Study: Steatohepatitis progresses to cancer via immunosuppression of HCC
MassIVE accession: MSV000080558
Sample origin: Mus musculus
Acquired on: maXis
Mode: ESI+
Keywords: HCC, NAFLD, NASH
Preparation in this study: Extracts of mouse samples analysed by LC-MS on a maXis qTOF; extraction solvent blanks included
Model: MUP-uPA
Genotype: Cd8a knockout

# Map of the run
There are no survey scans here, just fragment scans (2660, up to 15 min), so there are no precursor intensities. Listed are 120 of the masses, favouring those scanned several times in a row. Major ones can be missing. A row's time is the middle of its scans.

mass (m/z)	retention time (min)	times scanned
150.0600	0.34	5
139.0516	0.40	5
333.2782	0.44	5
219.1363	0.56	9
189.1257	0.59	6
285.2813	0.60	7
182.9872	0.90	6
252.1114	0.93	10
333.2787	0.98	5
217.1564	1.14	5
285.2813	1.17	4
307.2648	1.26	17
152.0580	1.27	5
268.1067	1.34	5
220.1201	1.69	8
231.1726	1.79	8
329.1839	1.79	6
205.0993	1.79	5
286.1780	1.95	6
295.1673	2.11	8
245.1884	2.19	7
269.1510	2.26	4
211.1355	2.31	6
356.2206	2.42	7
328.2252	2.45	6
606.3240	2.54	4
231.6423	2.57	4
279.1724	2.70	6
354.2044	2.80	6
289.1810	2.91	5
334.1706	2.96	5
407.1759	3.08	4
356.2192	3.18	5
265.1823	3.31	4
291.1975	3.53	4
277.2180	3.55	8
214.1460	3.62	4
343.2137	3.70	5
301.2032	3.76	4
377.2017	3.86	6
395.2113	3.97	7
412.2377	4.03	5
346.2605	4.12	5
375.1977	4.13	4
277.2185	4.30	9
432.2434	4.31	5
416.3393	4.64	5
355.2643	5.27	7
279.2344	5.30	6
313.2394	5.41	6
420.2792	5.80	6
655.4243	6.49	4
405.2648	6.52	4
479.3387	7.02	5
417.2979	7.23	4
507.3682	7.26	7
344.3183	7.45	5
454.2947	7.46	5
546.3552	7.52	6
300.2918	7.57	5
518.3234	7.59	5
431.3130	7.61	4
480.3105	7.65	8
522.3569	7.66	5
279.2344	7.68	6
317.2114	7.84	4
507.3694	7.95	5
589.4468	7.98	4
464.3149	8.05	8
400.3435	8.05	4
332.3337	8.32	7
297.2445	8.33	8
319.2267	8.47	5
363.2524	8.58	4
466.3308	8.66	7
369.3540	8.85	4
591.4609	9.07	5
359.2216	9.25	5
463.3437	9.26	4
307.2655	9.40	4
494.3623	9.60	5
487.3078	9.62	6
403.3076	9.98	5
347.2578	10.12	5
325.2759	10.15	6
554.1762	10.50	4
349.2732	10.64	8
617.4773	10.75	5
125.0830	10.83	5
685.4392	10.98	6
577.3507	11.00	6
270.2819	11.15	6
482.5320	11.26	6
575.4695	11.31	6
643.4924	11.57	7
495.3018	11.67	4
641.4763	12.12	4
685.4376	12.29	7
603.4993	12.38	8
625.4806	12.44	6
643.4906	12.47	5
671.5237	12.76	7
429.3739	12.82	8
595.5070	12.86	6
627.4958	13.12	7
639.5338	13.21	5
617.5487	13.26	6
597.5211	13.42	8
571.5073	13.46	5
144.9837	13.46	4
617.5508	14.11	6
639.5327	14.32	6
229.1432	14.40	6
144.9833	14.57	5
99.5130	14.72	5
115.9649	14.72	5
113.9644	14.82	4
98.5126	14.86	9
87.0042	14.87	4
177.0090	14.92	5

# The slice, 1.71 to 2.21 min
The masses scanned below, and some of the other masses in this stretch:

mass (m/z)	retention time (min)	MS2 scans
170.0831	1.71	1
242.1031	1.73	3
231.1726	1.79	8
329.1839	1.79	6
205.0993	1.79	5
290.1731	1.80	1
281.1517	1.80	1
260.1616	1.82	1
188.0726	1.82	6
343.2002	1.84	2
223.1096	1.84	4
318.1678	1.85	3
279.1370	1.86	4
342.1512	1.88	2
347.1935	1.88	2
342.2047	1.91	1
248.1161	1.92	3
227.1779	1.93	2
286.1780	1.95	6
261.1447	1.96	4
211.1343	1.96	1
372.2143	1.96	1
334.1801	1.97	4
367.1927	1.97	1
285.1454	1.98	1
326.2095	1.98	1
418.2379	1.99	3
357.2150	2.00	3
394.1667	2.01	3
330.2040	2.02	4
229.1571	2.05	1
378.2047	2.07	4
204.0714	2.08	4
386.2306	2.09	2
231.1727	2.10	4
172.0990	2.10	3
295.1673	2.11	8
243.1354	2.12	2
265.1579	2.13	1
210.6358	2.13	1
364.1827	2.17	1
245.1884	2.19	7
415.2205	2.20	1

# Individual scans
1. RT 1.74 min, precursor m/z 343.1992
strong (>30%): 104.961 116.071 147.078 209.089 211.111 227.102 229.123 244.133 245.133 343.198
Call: Ion formula probably C15H27N4O5+. This scan alone may not settle the call. Confidence 0.69.
Assigned peaks: 343.198 = C15H27N4O5+ (precursor); 227.102 = C10H15N2O4+; 209.089 = C5H13N4O5+; 116.071 = C5H10NO2+

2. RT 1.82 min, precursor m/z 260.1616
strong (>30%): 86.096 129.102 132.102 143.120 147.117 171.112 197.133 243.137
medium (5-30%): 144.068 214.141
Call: Composition C11H22N3O4+; not identified further. This scan alone may not settle the call.

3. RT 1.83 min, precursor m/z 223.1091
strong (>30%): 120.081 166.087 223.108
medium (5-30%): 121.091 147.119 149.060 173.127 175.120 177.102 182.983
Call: [M+H]+ of C11H14N2O3; a weak lead is Glycyl-phenylalanine, NCC(=O)NC(Cc1ccccc1)C(=O)O or something close to it. Confidence 0.58. Class: Carboxylic acids and derivatives.
Assigned peaks: 223.108 = C11H15N2O3+ (precursor); 177.102 = C10H13N2O+ (CH2O2 lost); 166.087 = C9H12NO2+ (C2H3NO lost); 149.060 = C9H9O2+ (C2H6N2O lost); 120.081 = C8H10N+

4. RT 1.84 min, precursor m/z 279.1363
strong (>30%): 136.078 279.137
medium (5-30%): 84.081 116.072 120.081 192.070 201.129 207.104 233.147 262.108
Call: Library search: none. Candidate ion formulas, none certain: C11H23N2O4S+ 0.49. Neutral losses: NH3 to 262.108. Low-mass fragments fit 84.081 C5H10N+.

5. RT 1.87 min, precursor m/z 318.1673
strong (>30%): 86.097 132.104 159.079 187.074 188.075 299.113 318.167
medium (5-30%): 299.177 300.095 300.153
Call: Ion C13H24N3O6+, likely [M+H]+ of C13H23N3O6; structure open. This scan alone may not settle the call. Confidence 0.90.
Candidates for C13H23N3O6 [M+H]+, with the chance of each: Glu-Gly-Ile, CCC(C)C(NC(=O)CNC(=O)C(N)CCC(=O)O)C(=O)O, p=0.13; Glu-Gly-Leu, CC(C)CC(NC(=O)CNC(=O)C(N)CCC(=O)O)C(=O)O, p=0.05; Gly-Glu-Ile, CCC(C)C(NC(=O)C(CCC(=O)O)NC(=O)CN)C(=O)O, p=0.04; none of these, p=0.78
Assigned peaks: 318.167 = C13H24N3O6+ (precursor); 300.153 = C13H22N3O5+ (H2O lost); 86.097 = C5H12N+

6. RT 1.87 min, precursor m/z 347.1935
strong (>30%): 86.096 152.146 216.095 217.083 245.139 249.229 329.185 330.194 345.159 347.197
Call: Ion formula probably C14H27N4O6+. This scan alone may not settle the call.

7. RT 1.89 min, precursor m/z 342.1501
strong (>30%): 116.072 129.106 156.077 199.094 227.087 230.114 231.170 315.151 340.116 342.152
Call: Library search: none. No confident formula. Low-mass fragments fit 116.072 C5H10NO2+.

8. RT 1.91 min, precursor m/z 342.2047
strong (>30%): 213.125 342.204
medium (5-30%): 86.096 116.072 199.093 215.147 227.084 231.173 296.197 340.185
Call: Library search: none. No confident formula. Neutral losses: CH2O2 to 296.197. Low-mass fragments fit 116.072 C5H10NO2+, 86.096 C5H12N+. Commonly read as 86.096 (leucine or isoleucine immonium), though other structures fit.

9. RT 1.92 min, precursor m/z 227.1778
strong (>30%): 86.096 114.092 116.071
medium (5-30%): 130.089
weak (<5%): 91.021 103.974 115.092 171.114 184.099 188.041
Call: Ion formula probably C12H23N2O2+. The call may need more than this one scan. Confidence 0.62.
Assigned peaks: 171.114 = C8H15N2O2+ (C4H8 lost); 116.071 = C5H10NO2+; 114.092 = C6H12NO+; 86.096 = C5H12N+

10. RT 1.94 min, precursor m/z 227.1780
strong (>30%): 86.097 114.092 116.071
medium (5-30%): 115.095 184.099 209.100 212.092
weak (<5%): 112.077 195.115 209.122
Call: The ion at 114.092 would be the monomer if this is a proton-bound dimer. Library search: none. No confident formula. Low-mass fragments fit 116.071 C5H10NO2+, 86.097 C5H12N+. Commonly read as 86.097 (leucine or isoleucine immonium), though other structures fit.

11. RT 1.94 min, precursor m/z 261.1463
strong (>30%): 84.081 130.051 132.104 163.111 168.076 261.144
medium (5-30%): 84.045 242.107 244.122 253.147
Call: Composition C11H21N2O5+; not identified further. This scan alone may not settle the call.

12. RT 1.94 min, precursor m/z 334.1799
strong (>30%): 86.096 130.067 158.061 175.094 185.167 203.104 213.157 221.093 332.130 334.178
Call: Ion formula probably C17H24N3O4+. This scan alone may not settle the call. Confidence 0.70.
Assigned peaks: 334.178 = C17H24N3O4+ (precursor); 221.093 = C11H13N2O3+; 158.061 = C10H8NO+; 86.096 = C5H12N+

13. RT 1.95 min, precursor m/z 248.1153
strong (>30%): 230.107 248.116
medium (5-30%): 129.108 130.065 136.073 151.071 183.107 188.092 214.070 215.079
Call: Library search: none. No confident formula.

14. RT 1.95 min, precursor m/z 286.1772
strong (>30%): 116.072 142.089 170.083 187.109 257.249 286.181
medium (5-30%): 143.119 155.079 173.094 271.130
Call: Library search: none. No confident formula. Low-mass fragments fit 143.119 C7H15N2O+.

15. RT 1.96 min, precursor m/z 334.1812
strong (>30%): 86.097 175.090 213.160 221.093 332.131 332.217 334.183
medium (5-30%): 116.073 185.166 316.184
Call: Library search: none. No confident formula. Low-mass fragments fit 86.097 C5H12N+. Commonly read as 86.097 (leucine or isoleucine immonium), though other structures fit.

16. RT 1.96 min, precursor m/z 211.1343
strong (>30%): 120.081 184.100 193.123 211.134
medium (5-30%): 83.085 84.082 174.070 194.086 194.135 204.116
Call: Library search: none. No confident formula. Neutral losses: H2O to 193.123.

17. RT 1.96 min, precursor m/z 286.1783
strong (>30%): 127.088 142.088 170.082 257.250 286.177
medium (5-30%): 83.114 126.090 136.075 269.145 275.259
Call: Ion formula probably C13H24N3O4+. This scan alone may not settle the call. Confidence 0.74.
Candidates for C13H23N3O4 [M+H]+, with the chance of each: CC(C)CC(N)C(=O)NCC(=O)N1CCCC1C(=O)O, p=0.09; Ile-Gly-Pro, CCC(C)C(N)C(=O)NCC(=O)N1CCCC1C(=O)O, p=0.08; Gly-Pro-Leu, CC(C)CC(NC(=O)C1CCCN1C(=O)CN)C(=O)O, p=0.05; Gly-Pro-Ile, CCC(C)C(NC(=O)C1CCCN1C(=O)CN)C(=O)O, p=0.05; none of these, p=0.73
Assigned peaks: 286.177 = C13H24N3O4+ (precursor); 170.082 = C8H12NO3+; 142.088 = C7H12NO2+; 136.075 = C8H10NO+; 127.088 = C6H11N2O+; 126.090 = C7H12NO+

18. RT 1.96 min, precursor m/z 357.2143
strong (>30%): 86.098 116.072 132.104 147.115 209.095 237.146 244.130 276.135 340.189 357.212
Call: Ion formula probably C16H29N4O5+. This scan alone may not settle the call. Confidence 0.77.
Candidates for C16H28N4O5 [M+H]+, with the chance of each: Leu-Pro-Gln, CC(C)CC(N)C(=O)N1CCCC1C(=O)NC(CCC(N)=O)C(=O)O, p=0.14; Ile-Pro-Gln, CCC(C)C(N)C(=O)N1CCCC1C(=O)NC(CCC(N)=O)C(=O)O, p=0.08; Ile-Gln-Pro, CCC(C)C(N)C(=O)NC(CCC(N)=O)C(=O)N1CCCC1C(=O)O, p=0.06; Leu-Gln-Pro, CC(C)CC(N)C(=O)NC(CCC(N)=O)C(=O)N1CCCC1C(=O)O, p=0.05; none of these, p=0.67
Assigned peaks: 357.212 = C16H29N4O5+ (precursor); 340.189 = C16H26N3O5+ (NH3 lost); 276.135 = C14H18N3O3+; 244.130 = C10H18N3O4+; 147.115 = C11H15+; 116.072 = C5H10NO2+; 86.098 = C5H12N+

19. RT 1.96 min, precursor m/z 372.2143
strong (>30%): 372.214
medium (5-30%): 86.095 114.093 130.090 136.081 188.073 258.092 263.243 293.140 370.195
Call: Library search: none. No confident formula. Low-mass fragments fit 86.095 C5H12N+. Commonly read as 86.095 (leucine or isoleucine immonium), though other structures fit.

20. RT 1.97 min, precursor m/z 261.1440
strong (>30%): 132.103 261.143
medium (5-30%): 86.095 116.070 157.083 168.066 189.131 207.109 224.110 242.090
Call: [M+H]+ of C11H20N2O5; a weak lead is gamma-Glutamylleucine, CC(C)CC(NC(=O)CCC(N)C(=O)O)C(=O)O or something close to it. This scan alone may not settle the call. Confidence 0.70.
Candidates for C11H20N2O5 [M+H]+, with the chance of each: gamma-Glutamylleucine, CC(C)CC(NC(=O)CCC(N)C(=O)O)C(=O)O, p=0.35; gamma-Glu-Ile, CCC(C)C(NC(=O)CCC(N)C(=O)O)C(=O)O, p=0.11; none of these, p=0.54
Assigned peaks: 261.143 = C11H21N2O5+ (precursor); 168.066 = C8H10NO3+; 132.103 = C6H14NO2+; 116.070 = C5H10NO2+; 86.095 = C5H12N+

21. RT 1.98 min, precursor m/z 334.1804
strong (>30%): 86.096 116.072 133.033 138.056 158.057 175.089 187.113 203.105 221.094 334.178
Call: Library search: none. Candidate ion formulas, none certain: C14H28N3O4S+ 0.08. Low-mass fragments fit 116.072 C5H10NO2+, 86.096 C5H12N+. Commonly read as 86.096 (leucine or isoleucine immonium), though other structures fit.

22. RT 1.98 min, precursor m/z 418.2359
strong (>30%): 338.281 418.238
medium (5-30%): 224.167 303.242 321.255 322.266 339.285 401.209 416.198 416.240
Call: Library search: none. Candidate ion formulas, none certain: C19H36N3O5S+ 0.45. Neutral losses: NH3 to 401.209, SO3 to 338.281.

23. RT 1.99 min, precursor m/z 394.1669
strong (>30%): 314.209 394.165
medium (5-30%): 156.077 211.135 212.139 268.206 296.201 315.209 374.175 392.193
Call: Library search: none. Candidate ion formulas, none certain: C20H28NO5S+ 0.10. Neutral losses: SO3 to 314.209.

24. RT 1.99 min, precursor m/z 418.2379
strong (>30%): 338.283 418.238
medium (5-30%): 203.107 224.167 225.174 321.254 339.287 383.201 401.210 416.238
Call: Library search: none. Candidate ion formulas, none certain: C19H36N3O5S+ 0.52. Top candidate: [M+H]+ of C19H35N3O5S. If C19H36N3O5S+: fragment formulas: 401.210 C19H33N2O5S+, 383.201 C19H31N2O4S+, 338.283 C19H36N3O2+, 321.254 C19H33N2O2+, 203.107 C13H15O2+. Neutral losses: NH3 to 401.210, H2O + NH3 to 383.201, SO3 to 338.283.

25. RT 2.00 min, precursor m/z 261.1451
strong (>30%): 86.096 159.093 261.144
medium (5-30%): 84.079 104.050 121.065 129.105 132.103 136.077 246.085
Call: Composition C11H21N2O5+; not identified further. This scan alone may not settle the call.

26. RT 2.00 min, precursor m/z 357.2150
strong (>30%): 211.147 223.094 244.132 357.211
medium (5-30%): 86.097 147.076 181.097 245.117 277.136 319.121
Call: Ion formula probably C16H29N4O5+. This scan alone may not settle the call. Confidence 0.75.
Candidates for C16H28N4O5 [M+H]+, with the chance of each: Leu-Pro-Gln, CC(C)CC(N)C(=O)N1CCCC1C(=O)NC(CCC(N)=O)C(=O)O, p=0.14; Ile-Pro-Gln, CCC(C)C(N)C(=O)N1CCCC1C(=O)NC(CCC(N)=O)C(=O)O, p=0.08; Ile-Gln-Pro, CCC(C)C(N)C(=O)NC(CCC(N)=O)C(=O)N1CCCC1C(=O)O, p=0.06; Leu-Gln-Pro, CC(C)CC(N)C(=O)NC(CCC(N)=O)C(=O)N1CCCC1C(=O)O, p=0.05; none of these, p=0.67
Assigned peaks: 357.211 = C16H29N4O5+ (precursor); 244.132 = C15H18NO2+; 181.097 = C9H13N2O2+; 147.076 = C5H11N2O3+; 86.097 = C5H12N+

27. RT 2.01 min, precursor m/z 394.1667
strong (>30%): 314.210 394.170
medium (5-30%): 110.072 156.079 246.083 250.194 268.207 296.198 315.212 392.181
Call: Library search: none. Candidate ion formulas, none certain: C20H28NO5S+ 0.12. Neutral losses: SO3 to 314.210.

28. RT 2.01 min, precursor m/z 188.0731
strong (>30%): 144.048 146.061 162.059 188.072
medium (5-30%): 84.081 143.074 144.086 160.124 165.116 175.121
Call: Ion formula probably C8H14NO2S+. This scan alone may not settle the call.

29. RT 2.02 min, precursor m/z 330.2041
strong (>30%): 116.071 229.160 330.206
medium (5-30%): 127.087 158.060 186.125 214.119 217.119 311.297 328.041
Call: Composition C15H28N3O5+; not identified further. This scan alone may not settle the call.

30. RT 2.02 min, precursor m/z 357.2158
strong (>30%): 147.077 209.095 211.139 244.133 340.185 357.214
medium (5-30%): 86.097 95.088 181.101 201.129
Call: Ion formula probably C16H29N4O5+. This scan alone may not settle the call. Confidence 0.74.
Candidates for C16H28N4O5 [M+H]+, with the chance of each: Leu-Pro-Gln, CC(C)CC(N)C(=O)N1CCCC1C(=O)NC(CCC(N)=O)C(=O)O, p=0.12; Ile-Pro-Gln, CCC(C)C(N)C(=O)N1CCCC1C(=O)NC(CCC(N)=O)C(=O)O, p=0.07; Ile-Gln-Pro, CCC(C)C(N)C(=O)NC(CCC(N)=O)C(=O)N1CCCC1C(=O)O, p=0.05; Leu-Gln-Pro, CC(C)CC(N)C(=O)NC(CCC(N)=O)C(=O)N1CCCC1C(=O)O, p=0.04; none of these, p=0.72
Assigned peaks: 357.214 = C16H29N4O5+ (precursor); 340.185 = C16H26N3O5+ (NH3 lost); 244.133 = C15H18NO2+; 211.139 = C6H19N4O4+; 201.129 = C14H17O+; 181.101 = C14H13+; 147.077 = C5H11N2O3+; 86.097 = C5H12N+

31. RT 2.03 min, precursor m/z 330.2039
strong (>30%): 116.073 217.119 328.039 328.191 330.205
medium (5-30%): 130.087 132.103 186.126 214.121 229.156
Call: Ion formula probably C15H28N3O5+. This scan alone may not settle the call.

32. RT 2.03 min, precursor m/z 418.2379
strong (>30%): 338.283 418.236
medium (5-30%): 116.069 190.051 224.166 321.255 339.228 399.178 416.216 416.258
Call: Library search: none. No confident formula. Neutral losses: SO3 to 338.283. Low-mass fragments fit 116.069 C5H10NO2+.

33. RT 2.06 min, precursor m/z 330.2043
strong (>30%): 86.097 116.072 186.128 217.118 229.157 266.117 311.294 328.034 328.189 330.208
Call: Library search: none. No confident formula. Low-mass fragments fit 86.097 C5H12N+. Commonly read as 86.097 (leucine or isoleucine immonium), though other structures fit.

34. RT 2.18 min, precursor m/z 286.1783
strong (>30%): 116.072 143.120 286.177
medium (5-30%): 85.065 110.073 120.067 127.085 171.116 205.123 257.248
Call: Ion C13H24N3O4+, likely [M+H]+ of C13H23N3O4; structure open. This scan alone may not settle the call. Confidence 0.82.
Candidates for C13H23N3O4 [M+H]+, with the chance of each: Gly-Leu-Pro, CC(C)CC(NC(=O)CN)C(=O)N1CCCC1C(=O)O, p=0.11; CC(C)CC(N)C(=O)NCC(=O)N1CCCC1C(=O)O, p=0.09; Ala-Val-Pro, CC(N)C(=O)NC(C(=O)N1CCCC1C(=O)O)C(C)C, p=0.08; Gly-Ile-Pro, CCC(C)C(NC(=O)CN)C(=O)N1CCCC1C(=O)O, p=0.07; none of these, p=0.65
Assigned peaks: 286.177 = C13H24N3O4+ (precursor); 127.085 = C6H11N2O+; 116.072 = C5H10NO2+; 85.065 = C5H9O+

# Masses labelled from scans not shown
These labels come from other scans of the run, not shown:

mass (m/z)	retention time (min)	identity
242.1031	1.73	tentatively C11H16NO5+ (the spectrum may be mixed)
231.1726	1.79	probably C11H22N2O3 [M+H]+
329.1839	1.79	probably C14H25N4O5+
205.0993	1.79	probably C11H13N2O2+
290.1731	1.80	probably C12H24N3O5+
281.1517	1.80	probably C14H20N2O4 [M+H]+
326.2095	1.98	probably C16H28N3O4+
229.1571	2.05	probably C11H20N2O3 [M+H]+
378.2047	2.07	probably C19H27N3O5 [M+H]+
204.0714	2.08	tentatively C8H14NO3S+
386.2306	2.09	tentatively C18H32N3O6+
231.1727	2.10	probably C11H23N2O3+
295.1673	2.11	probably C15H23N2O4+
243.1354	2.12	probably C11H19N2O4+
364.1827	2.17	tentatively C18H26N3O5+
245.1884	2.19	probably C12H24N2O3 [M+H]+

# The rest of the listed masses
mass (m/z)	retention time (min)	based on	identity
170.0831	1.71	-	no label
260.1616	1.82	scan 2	probably C11H22N3O4+
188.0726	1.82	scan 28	tentatively C8H14NO2S+
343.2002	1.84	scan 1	tentatively C15H27N4O5+
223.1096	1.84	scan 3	tentatively Glycyl-phenylalanine or an isomer, C11H14N2O3 [M+H]+
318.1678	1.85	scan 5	probably C13H23N3O6 [M+H]+
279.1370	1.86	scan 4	no label
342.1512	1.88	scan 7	no label
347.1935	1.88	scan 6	tentatively C14H27N4O6+
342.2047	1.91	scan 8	no label
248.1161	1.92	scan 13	no label
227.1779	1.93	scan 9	tentatively C12H23N2O2+
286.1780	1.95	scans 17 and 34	probably C13H23N3O4 [M+H]+
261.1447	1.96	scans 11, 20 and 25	tentatively gamma-Glutamylleucine or an isomer, C11H20N2O5 [M+H]+
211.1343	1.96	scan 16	no label
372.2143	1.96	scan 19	no label
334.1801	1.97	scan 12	tentatively C17H24N3O4+
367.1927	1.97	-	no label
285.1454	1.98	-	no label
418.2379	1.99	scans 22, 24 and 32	no label
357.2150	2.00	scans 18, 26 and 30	tentatively C16H29N4O5+
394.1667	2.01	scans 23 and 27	no label
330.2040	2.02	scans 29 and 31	probably C15H28N3O5+
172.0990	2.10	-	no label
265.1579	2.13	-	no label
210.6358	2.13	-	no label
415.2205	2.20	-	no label